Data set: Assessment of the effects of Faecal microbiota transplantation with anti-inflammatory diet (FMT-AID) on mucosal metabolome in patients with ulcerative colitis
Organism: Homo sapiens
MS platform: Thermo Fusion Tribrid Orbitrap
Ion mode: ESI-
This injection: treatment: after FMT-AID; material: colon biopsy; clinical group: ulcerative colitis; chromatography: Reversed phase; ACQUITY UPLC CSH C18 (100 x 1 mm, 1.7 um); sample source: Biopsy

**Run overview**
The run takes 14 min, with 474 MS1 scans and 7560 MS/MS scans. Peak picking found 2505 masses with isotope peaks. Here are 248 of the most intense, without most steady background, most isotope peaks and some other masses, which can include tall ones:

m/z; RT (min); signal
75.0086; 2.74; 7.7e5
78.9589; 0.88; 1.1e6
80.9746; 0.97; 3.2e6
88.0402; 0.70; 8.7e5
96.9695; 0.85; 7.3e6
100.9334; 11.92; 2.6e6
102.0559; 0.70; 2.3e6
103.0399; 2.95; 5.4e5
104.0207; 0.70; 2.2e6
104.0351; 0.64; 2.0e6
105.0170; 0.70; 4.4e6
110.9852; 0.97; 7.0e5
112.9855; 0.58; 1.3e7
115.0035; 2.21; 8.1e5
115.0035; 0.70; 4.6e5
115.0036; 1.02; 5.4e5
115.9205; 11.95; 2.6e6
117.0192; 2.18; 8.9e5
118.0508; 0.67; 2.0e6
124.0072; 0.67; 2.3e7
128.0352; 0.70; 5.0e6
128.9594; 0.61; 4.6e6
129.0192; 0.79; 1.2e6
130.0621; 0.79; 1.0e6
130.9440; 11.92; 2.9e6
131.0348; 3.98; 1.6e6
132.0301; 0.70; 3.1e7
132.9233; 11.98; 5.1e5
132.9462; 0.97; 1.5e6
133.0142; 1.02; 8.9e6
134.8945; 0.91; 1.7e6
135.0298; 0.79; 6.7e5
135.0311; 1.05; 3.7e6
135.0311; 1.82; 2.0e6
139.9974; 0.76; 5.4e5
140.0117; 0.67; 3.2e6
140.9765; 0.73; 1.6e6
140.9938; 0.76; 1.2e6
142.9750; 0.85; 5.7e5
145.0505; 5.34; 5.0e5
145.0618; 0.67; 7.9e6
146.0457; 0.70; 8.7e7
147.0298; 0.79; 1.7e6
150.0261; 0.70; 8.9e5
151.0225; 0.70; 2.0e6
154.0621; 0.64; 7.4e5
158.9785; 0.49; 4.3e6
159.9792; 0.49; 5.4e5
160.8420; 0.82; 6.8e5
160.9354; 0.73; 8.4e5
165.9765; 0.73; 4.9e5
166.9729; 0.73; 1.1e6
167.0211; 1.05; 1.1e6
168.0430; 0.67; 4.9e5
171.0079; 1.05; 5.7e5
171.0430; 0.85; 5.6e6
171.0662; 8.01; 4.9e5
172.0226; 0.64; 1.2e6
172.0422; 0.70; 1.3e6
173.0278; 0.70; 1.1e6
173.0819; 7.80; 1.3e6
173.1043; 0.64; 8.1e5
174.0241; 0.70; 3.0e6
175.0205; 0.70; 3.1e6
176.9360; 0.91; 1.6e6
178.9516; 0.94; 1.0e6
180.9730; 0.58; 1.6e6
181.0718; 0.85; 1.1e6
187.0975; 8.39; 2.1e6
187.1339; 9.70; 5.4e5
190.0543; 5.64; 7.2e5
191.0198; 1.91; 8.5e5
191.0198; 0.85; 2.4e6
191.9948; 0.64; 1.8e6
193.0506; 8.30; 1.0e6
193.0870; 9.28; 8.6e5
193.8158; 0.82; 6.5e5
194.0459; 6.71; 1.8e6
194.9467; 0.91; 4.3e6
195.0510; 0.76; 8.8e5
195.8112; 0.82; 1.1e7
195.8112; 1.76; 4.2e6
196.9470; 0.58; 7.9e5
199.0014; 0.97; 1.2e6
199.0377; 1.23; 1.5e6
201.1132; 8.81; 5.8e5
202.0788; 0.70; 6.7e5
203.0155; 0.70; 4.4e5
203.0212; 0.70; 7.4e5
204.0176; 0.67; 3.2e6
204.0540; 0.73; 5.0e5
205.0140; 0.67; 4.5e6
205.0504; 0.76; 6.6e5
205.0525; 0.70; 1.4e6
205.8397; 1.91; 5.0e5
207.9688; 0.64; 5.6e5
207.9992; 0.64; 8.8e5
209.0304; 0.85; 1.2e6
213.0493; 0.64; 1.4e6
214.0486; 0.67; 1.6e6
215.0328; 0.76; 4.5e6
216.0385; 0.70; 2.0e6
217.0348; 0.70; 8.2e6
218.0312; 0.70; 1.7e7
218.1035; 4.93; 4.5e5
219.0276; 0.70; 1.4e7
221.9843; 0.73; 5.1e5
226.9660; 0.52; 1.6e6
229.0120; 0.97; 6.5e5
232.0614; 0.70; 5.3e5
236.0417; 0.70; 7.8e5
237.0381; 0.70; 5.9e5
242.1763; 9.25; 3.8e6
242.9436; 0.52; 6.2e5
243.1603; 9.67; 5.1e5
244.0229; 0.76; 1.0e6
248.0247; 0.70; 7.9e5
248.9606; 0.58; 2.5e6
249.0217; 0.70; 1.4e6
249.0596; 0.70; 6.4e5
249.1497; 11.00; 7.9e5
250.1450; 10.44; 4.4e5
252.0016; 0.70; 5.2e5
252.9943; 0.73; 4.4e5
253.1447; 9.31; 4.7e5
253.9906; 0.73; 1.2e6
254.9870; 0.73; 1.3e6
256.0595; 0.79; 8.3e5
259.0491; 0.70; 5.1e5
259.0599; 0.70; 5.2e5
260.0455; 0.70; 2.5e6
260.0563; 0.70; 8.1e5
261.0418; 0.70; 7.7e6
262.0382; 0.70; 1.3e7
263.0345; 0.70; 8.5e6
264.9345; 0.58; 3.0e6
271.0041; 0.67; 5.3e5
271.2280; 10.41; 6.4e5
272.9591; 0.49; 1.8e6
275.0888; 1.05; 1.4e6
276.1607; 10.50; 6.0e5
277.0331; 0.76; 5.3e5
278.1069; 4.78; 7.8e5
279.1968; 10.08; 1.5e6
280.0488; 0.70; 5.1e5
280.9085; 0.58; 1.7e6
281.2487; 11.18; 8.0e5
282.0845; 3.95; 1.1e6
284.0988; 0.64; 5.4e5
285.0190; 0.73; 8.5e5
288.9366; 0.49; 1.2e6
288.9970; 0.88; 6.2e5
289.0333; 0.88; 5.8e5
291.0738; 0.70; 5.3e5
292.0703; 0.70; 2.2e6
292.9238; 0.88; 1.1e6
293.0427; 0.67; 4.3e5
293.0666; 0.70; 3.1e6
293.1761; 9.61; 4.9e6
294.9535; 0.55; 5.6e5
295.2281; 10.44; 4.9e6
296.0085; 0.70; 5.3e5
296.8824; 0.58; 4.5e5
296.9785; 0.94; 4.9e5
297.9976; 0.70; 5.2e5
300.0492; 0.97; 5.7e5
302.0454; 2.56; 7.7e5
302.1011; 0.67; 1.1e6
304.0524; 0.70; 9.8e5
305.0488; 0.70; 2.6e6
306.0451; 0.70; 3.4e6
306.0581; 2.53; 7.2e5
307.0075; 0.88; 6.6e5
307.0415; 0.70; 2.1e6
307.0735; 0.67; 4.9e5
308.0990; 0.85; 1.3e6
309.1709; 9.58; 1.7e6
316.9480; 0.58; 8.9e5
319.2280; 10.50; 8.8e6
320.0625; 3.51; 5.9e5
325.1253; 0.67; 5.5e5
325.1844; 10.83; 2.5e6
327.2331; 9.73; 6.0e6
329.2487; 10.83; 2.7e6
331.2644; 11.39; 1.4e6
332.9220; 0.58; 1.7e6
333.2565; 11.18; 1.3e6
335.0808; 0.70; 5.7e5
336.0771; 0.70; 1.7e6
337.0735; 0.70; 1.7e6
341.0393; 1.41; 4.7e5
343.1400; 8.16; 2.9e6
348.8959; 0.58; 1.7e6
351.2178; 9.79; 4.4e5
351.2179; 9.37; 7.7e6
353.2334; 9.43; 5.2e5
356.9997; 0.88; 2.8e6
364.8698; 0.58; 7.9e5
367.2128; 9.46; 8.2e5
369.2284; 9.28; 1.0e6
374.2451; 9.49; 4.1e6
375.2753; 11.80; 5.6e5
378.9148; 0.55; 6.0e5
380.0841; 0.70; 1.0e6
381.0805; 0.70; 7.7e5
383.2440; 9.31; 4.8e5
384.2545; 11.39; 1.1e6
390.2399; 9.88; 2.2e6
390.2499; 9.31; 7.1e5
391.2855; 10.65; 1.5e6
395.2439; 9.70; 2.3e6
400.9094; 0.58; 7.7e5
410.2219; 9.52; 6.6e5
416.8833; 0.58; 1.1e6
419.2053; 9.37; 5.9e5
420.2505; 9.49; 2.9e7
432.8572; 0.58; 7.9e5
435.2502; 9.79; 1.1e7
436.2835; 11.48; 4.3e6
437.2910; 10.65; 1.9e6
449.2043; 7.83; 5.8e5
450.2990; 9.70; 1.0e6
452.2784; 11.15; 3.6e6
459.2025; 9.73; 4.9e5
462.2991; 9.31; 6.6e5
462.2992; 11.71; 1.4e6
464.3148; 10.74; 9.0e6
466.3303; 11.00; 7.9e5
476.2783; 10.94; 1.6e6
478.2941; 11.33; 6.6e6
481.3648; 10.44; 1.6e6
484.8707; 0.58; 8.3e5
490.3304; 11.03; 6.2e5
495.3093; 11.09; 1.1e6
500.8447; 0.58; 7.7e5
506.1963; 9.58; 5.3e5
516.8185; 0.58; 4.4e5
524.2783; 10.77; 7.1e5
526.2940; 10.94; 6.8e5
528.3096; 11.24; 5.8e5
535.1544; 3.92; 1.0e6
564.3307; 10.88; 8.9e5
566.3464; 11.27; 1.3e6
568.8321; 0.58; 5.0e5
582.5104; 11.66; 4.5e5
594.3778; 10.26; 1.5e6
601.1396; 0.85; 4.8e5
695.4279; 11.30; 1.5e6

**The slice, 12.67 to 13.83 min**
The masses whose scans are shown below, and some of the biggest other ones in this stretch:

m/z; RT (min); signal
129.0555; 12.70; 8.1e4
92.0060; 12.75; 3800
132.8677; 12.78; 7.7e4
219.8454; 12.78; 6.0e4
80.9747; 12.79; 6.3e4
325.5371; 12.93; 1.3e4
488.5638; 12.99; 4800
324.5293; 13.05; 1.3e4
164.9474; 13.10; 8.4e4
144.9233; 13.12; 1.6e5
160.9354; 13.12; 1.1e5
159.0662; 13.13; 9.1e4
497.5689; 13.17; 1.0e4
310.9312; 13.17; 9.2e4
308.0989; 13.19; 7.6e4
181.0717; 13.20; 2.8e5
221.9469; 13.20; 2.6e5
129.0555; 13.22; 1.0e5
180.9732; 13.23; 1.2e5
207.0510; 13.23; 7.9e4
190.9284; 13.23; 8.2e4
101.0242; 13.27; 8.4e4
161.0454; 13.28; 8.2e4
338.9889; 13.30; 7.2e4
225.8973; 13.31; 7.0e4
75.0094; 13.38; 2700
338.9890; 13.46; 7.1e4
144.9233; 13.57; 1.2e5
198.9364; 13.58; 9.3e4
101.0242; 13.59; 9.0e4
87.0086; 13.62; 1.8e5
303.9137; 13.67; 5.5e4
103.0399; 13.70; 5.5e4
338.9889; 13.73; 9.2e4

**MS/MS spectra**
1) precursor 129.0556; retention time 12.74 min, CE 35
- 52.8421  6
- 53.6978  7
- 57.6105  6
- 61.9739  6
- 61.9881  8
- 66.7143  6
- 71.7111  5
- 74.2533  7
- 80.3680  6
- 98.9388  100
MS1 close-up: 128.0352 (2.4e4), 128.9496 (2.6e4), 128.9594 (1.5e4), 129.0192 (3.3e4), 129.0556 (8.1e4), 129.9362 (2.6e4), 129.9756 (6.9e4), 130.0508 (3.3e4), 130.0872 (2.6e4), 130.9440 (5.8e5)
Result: Tentative composition C6H9O3-. This scan alone may not settle the call. Some main peaks are unassigned, so the spectrum may be mixed. The spectrum may be mixed.

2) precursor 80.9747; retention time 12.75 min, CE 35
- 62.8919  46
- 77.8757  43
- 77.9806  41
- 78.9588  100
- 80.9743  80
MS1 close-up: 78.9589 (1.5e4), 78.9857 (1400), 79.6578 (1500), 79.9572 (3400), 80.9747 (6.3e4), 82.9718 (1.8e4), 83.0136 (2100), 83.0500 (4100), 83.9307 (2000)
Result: Reads as inorganic or metal-containing ion.

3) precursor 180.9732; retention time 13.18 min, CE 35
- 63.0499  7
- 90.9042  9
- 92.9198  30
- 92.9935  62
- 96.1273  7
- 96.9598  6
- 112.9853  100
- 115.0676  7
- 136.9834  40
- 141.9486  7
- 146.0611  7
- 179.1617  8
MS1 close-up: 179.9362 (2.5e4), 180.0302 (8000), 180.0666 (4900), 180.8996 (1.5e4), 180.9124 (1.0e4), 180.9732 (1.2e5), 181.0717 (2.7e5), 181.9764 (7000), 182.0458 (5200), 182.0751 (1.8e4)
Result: Ion formula C3HF3NaO4-; adduct and structure open. Class: Carboxylic acids and derivatives. Another ion of the same compound would help confirm this.

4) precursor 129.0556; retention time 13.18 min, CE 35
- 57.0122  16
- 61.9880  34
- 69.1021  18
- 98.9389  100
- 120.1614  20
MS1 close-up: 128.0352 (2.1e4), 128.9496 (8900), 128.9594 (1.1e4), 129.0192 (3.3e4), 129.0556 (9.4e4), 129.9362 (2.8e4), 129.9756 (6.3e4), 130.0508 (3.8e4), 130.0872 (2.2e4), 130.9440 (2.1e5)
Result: Tentative composition C6H9O3-. This scan alone may not settle the call. Some main peaks are unassigned, so the spectrum may be mixed.

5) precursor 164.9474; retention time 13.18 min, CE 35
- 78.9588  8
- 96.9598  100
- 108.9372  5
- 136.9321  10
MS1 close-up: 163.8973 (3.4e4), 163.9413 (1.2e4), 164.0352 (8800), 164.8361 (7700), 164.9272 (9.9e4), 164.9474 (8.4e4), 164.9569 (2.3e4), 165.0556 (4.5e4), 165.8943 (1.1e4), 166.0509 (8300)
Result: Reads as inorganic or metal-containing ion. The spectrum may be mixed.

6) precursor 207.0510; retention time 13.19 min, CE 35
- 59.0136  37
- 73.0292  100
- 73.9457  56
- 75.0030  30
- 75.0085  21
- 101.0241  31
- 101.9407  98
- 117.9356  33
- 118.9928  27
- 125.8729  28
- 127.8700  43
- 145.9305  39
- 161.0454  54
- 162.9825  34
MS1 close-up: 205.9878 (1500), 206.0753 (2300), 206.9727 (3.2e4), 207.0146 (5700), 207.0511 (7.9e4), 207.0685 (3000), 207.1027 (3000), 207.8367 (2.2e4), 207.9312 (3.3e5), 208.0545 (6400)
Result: Ion formula C7H11O7-; adduct and structure open. Some main peaks are unassigned, so the spectrum may be mixed.

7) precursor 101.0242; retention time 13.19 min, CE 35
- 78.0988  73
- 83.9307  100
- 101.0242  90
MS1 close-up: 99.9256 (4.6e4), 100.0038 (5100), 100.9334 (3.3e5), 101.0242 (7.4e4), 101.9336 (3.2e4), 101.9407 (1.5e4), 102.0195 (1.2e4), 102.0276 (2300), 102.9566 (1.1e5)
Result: Tentative composition C4H5O3-. This scan alone may not settle the call. The spectrum may be mixed.

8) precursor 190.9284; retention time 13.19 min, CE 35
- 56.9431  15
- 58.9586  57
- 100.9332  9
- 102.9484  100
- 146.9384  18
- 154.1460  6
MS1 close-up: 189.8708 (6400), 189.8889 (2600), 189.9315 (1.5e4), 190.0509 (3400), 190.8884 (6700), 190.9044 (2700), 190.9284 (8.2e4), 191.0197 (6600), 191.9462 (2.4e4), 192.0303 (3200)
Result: Reads as inorganic or metal-containing ion.

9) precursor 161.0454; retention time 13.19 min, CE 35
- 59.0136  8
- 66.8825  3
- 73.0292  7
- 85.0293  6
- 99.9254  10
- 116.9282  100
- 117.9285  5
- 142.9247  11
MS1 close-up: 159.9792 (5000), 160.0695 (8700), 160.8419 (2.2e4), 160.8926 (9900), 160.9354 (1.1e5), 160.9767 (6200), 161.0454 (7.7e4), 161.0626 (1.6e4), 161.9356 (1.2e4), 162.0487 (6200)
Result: Reads as inorganic or metal-containing ion. The spectrum may be mixed.

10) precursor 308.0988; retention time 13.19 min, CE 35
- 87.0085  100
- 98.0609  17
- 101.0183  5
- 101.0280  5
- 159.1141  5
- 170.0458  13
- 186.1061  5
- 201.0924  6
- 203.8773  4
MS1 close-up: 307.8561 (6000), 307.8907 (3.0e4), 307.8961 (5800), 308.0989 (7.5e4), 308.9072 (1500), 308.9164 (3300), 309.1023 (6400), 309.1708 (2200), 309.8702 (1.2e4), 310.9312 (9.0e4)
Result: Likely N-acetylneuraminate, CC(=O)NC1C(O)CC(O)(C(=O)O)OC1C(O)C(O)CO or a close isomer (C11H19NO9, [M-H]-). Class: Organooxygen compounds.
Possible structures for C11H19NO9 [M-H]- (probability): 0.39 N-acetylneuraminate, CC(=O)NC1C(O)CC(O)(C(=O)O)OC1C(O)C(O)CO; 0.08 Aceneuramic acid, CC(=O)NC(C(O)CC(=O)C(=O)O)C(O)C(O)C(O)CO; 0.53 other

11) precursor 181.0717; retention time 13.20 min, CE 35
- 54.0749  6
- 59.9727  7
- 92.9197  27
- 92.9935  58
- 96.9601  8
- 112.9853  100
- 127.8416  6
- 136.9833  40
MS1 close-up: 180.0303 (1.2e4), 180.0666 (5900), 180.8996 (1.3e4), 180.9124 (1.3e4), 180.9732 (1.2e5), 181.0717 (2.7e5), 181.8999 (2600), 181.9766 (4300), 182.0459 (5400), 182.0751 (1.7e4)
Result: Tentative composition C6H13O6-. Some main peaks are unassigned, so the spectrum may be mixed.

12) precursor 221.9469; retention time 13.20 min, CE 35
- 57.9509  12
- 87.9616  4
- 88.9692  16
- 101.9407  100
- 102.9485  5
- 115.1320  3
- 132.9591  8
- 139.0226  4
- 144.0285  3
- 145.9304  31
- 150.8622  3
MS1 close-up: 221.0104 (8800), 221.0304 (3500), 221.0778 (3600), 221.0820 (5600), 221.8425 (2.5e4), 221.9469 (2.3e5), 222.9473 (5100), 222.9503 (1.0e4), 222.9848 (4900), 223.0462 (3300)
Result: Reads as inorganic or metal-containing ion.

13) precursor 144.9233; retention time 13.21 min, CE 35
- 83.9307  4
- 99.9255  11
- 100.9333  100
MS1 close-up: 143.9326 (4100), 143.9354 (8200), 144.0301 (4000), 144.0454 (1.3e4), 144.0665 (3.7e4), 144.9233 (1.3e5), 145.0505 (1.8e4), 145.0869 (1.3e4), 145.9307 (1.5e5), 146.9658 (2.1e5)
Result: Reads as inorganic or metal-containing ion.

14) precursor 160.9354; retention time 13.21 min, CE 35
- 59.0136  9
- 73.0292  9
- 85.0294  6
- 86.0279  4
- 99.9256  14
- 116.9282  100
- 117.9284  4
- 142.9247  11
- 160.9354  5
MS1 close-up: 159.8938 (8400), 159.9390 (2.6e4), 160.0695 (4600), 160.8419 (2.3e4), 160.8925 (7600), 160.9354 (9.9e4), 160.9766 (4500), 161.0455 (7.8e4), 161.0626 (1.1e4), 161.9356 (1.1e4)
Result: Reads as inorganic or metal-containing ion. The spectrum may be mixed.

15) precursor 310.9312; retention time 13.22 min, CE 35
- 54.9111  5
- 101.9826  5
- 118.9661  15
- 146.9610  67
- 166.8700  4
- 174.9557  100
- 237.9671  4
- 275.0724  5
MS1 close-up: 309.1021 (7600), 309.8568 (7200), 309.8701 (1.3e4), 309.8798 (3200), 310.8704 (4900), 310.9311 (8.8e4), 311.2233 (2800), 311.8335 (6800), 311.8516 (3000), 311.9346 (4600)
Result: Reads as inorganic or metal-containing ion.

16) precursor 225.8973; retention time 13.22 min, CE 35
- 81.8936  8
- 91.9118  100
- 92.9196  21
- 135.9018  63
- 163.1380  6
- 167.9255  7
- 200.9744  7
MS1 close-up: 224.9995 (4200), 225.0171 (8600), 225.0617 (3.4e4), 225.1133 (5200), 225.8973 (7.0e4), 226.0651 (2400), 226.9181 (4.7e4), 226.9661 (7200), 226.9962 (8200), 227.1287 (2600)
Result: Reads as inorganic or metal-containing ion.

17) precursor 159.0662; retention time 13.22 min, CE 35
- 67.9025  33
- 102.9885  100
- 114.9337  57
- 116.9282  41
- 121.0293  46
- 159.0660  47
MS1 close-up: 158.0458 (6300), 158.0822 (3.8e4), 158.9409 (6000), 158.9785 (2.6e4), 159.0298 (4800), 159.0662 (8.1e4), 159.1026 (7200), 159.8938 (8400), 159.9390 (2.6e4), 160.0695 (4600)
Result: Ion formula C7H11O4-; adduct and structure open. This scan alone may not settle the call. Some main peaks are unassigned, so the spectrum may be mixed.

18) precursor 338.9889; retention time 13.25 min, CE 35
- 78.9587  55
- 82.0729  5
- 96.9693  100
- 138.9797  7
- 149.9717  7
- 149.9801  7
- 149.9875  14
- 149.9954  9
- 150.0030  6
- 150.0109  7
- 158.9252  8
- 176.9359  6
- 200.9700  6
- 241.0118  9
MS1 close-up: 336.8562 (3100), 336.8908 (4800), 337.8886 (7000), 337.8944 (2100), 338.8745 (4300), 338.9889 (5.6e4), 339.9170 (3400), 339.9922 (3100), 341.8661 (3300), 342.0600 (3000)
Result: C6H13O12P2-; most likely C6H14O12P2 as [M-H]-. No structure assigned. Class: Organooxygen compounds.

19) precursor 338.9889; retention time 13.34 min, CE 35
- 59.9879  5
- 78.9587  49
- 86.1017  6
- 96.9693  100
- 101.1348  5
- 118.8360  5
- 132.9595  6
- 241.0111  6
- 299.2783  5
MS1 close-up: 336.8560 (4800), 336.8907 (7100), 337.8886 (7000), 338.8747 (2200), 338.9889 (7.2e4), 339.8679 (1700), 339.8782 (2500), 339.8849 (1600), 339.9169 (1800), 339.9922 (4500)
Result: C6H13O12P2-; most likely C6H14O12P2 as [M-H]-. No structure assigned. Class: Organooxygen compounds.

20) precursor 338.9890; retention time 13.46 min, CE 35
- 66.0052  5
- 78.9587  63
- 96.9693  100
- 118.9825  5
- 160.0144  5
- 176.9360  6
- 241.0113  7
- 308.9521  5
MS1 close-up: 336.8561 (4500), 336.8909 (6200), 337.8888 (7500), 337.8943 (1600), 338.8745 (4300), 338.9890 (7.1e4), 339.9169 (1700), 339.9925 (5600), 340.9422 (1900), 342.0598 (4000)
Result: C6H13O12P2-; most likely C6H14O12P2 as [M-H]-. No structure assigned. Class: Organooxygen compounds.

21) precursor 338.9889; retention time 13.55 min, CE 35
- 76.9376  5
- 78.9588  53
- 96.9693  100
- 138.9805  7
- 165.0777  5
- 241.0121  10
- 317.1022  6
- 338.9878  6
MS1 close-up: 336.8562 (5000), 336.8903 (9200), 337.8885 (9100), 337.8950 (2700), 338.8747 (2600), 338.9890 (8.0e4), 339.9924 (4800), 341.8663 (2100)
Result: C6H13O12P2-; most likely C6H14O12P2 as [M-H]-. No structure assigned. Class: Organooxygen compounds.

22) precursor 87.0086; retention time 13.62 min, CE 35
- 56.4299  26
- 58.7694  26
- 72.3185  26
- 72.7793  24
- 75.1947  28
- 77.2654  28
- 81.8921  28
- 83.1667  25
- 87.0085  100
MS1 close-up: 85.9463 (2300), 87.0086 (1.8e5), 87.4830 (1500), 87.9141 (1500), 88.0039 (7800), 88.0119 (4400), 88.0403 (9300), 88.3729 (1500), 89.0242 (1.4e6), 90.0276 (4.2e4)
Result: Ion formula C3H3O3-; adduct and structure open. May be an in-source fragment. Some main peaks are unassigned, so the spectrum may be mixed.

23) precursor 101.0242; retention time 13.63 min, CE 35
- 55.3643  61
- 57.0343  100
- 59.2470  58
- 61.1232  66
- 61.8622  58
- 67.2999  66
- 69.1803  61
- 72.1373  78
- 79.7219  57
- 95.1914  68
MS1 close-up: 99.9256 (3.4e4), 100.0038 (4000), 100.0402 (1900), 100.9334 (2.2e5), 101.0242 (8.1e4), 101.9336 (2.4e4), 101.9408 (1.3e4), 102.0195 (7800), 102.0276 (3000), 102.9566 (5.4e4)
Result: Ion formula C4H5O3-; adduct and structure open. This scan alone may not settle the call. Some main peaks are unassigned, so the spectrum may be mixed. The spectrum may be mixed.

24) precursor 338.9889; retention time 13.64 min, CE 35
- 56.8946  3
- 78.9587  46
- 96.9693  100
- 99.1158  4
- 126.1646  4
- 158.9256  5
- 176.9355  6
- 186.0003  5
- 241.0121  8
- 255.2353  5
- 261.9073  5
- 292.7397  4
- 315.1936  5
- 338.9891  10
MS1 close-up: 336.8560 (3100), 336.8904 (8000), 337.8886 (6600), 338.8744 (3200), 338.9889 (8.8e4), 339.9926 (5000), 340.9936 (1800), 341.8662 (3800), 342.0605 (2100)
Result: Fosfructose, C6H14O12P2, [M-H]-, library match (level 2). SMILES O=P(O)(O)OCC1OC(O)(COP(=O)(O)O)C(O)C1O Ambiguous: Fructose 1,6-biphosphate (O=C(C(O)COP(=O)(O)O)C(O)C(O)COP(=O)(O)O) fits too. Class: Organic oxygen compounds > Organooxygen compounds.

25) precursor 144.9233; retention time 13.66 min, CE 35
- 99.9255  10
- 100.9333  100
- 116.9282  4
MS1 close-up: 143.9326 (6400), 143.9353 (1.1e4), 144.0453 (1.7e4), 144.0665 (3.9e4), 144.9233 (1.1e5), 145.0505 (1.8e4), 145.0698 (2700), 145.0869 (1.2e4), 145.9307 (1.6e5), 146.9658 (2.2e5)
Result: Reads as inorganic or metal-containing ion.

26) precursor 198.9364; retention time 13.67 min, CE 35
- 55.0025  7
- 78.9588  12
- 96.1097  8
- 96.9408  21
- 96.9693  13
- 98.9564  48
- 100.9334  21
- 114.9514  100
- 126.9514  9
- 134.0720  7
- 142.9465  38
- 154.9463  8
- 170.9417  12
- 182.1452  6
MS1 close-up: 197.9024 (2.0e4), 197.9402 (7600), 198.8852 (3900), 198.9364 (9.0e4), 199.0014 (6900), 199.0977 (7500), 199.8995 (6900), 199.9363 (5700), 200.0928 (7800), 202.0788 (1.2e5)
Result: Reads as inorganic or metal-containing ion.

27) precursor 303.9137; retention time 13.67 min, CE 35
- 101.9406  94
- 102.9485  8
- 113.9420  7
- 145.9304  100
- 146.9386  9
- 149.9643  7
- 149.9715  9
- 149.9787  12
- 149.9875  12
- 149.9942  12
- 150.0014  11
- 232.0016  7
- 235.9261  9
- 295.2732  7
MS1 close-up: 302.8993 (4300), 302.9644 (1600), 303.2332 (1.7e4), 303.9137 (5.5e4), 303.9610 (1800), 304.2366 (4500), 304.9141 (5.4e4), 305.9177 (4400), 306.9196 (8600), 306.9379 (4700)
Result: Reads as inorganic or metal-containing ion.

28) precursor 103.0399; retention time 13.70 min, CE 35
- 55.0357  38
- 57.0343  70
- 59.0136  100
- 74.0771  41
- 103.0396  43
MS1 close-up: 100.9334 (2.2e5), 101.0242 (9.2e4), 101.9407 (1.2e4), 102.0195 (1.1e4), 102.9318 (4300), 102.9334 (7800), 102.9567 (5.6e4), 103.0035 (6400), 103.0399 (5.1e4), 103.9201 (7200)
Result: Ion formula C4H7O3-; adduct and structure open.

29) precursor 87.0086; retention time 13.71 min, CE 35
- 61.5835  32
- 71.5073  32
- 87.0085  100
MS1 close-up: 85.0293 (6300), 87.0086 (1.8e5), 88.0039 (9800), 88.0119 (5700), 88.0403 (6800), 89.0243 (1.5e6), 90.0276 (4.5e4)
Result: Ion formula C3H3O3-; adduct and structure open. May be an in-source fragment.

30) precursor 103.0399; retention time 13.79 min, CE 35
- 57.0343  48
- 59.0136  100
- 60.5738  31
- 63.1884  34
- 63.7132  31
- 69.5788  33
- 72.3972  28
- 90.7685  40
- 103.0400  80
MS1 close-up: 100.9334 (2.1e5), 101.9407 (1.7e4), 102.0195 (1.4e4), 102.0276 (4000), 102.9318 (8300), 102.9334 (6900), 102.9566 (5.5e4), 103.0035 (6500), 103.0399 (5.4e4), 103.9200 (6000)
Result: Ion formula C4H7O3-; adduct and structure open. The spectrum may be mixed.

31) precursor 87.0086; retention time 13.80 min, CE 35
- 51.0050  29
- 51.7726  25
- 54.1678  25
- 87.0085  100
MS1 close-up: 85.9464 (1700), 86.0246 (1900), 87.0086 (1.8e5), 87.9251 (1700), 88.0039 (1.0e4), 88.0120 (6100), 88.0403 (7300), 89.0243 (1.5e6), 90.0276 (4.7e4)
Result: Ion formula C3H3O3-; adduct and structure open. May be an in-source fragment.

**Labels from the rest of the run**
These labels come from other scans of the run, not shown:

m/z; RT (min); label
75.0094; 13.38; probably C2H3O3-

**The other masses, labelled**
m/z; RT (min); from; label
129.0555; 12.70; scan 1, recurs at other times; tentatively C6H9O3- (the spectrum may be mixed) (perhaps background, or a peak's tail)
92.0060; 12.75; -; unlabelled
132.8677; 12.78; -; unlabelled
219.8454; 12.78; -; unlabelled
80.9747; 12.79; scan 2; probably an inorganic or metal-containing ion
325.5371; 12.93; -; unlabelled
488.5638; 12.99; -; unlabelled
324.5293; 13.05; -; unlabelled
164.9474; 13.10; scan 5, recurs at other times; probably an inorganic or metal-containing ion (perhaps background, or a peak's tail)
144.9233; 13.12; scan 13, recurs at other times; probably an inorganic or metal-containing ion (perhaps background, or a peak's tail)
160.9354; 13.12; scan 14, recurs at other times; probably an inorganic or metal-containing ion (perhaps background, or a peak's tail)
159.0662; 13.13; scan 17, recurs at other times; probably C7H11O4- (the spectrum may be mixed) (perhaps background, or a peak's tail)
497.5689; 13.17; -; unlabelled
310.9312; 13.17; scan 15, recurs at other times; probably an inorganic or metal-containing ion (perhaps background, or a peak's tail)
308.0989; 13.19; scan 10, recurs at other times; likely N-acetylneuraminate or an isomer, C11H19NO9 [M-H]- (perhaps background, or a peak's tail)
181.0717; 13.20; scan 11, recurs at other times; tentatively C6H13O6- (the spectrum may be mixed) (perhaps background, or a peak's tail)
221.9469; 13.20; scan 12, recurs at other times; probably an inorganic or metal-containing ion (perhaps background, or a peak's tail)
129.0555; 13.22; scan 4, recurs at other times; tentatively C6H9O3- (the spectrum may be mixed) (perhaps background, or a peak's tail)
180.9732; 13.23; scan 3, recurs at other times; probably C3HF3NaO4- (perhaps background, or a peak's tail)
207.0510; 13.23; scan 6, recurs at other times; probably C7H11O7- (the spectrum may be mixed) (perhaps background, or a peak's tail)
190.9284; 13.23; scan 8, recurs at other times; probably an inorganic or metal-containing ion (perhaps background, or a peak's tail)
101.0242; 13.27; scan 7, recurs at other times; tentatively C4H5O3- (the spectrum may be mixed) (perhaps background, or a peak's tail)
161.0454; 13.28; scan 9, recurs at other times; probably an inorganic or metal-containing ion (perhaps background, or a peak's tail)
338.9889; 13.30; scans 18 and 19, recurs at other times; probably C6H14O12P2 [M-H]- (perhaps background, or a peak's tail)
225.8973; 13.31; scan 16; probably an inorganic or metal-containing ion
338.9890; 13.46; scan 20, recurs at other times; probably C6H14O12P2 [M-H]- (perhaps background, or a peak's tail)
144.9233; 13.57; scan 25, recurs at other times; probably an inorganic or metal-containing ion (perhaps background, or a peak's tail)
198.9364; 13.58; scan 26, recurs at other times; probably an inorganic or metal-containing ion (perhaps background, or a peak's tail)
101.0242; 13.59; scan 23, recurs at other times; probably C4H5O3- (the spectrum may be mixed) (perhaps background, or a peak's tail)
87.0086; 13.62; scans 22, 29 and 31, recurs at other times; probably C3H3O3- (the spectrum may be mixed) (perhaps background, or a peak's tail)
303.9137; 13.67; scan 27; probably an inorganic or metal-containing ion
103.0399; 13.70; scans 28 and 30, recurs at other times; C4H7O3- (perhaps background, or a peak's tail)
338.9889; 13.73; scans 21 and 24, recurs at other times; putatively Fosfructose or an isomer, C6H14O12P2 [M-H]- (perhaps background, or a peak's tail)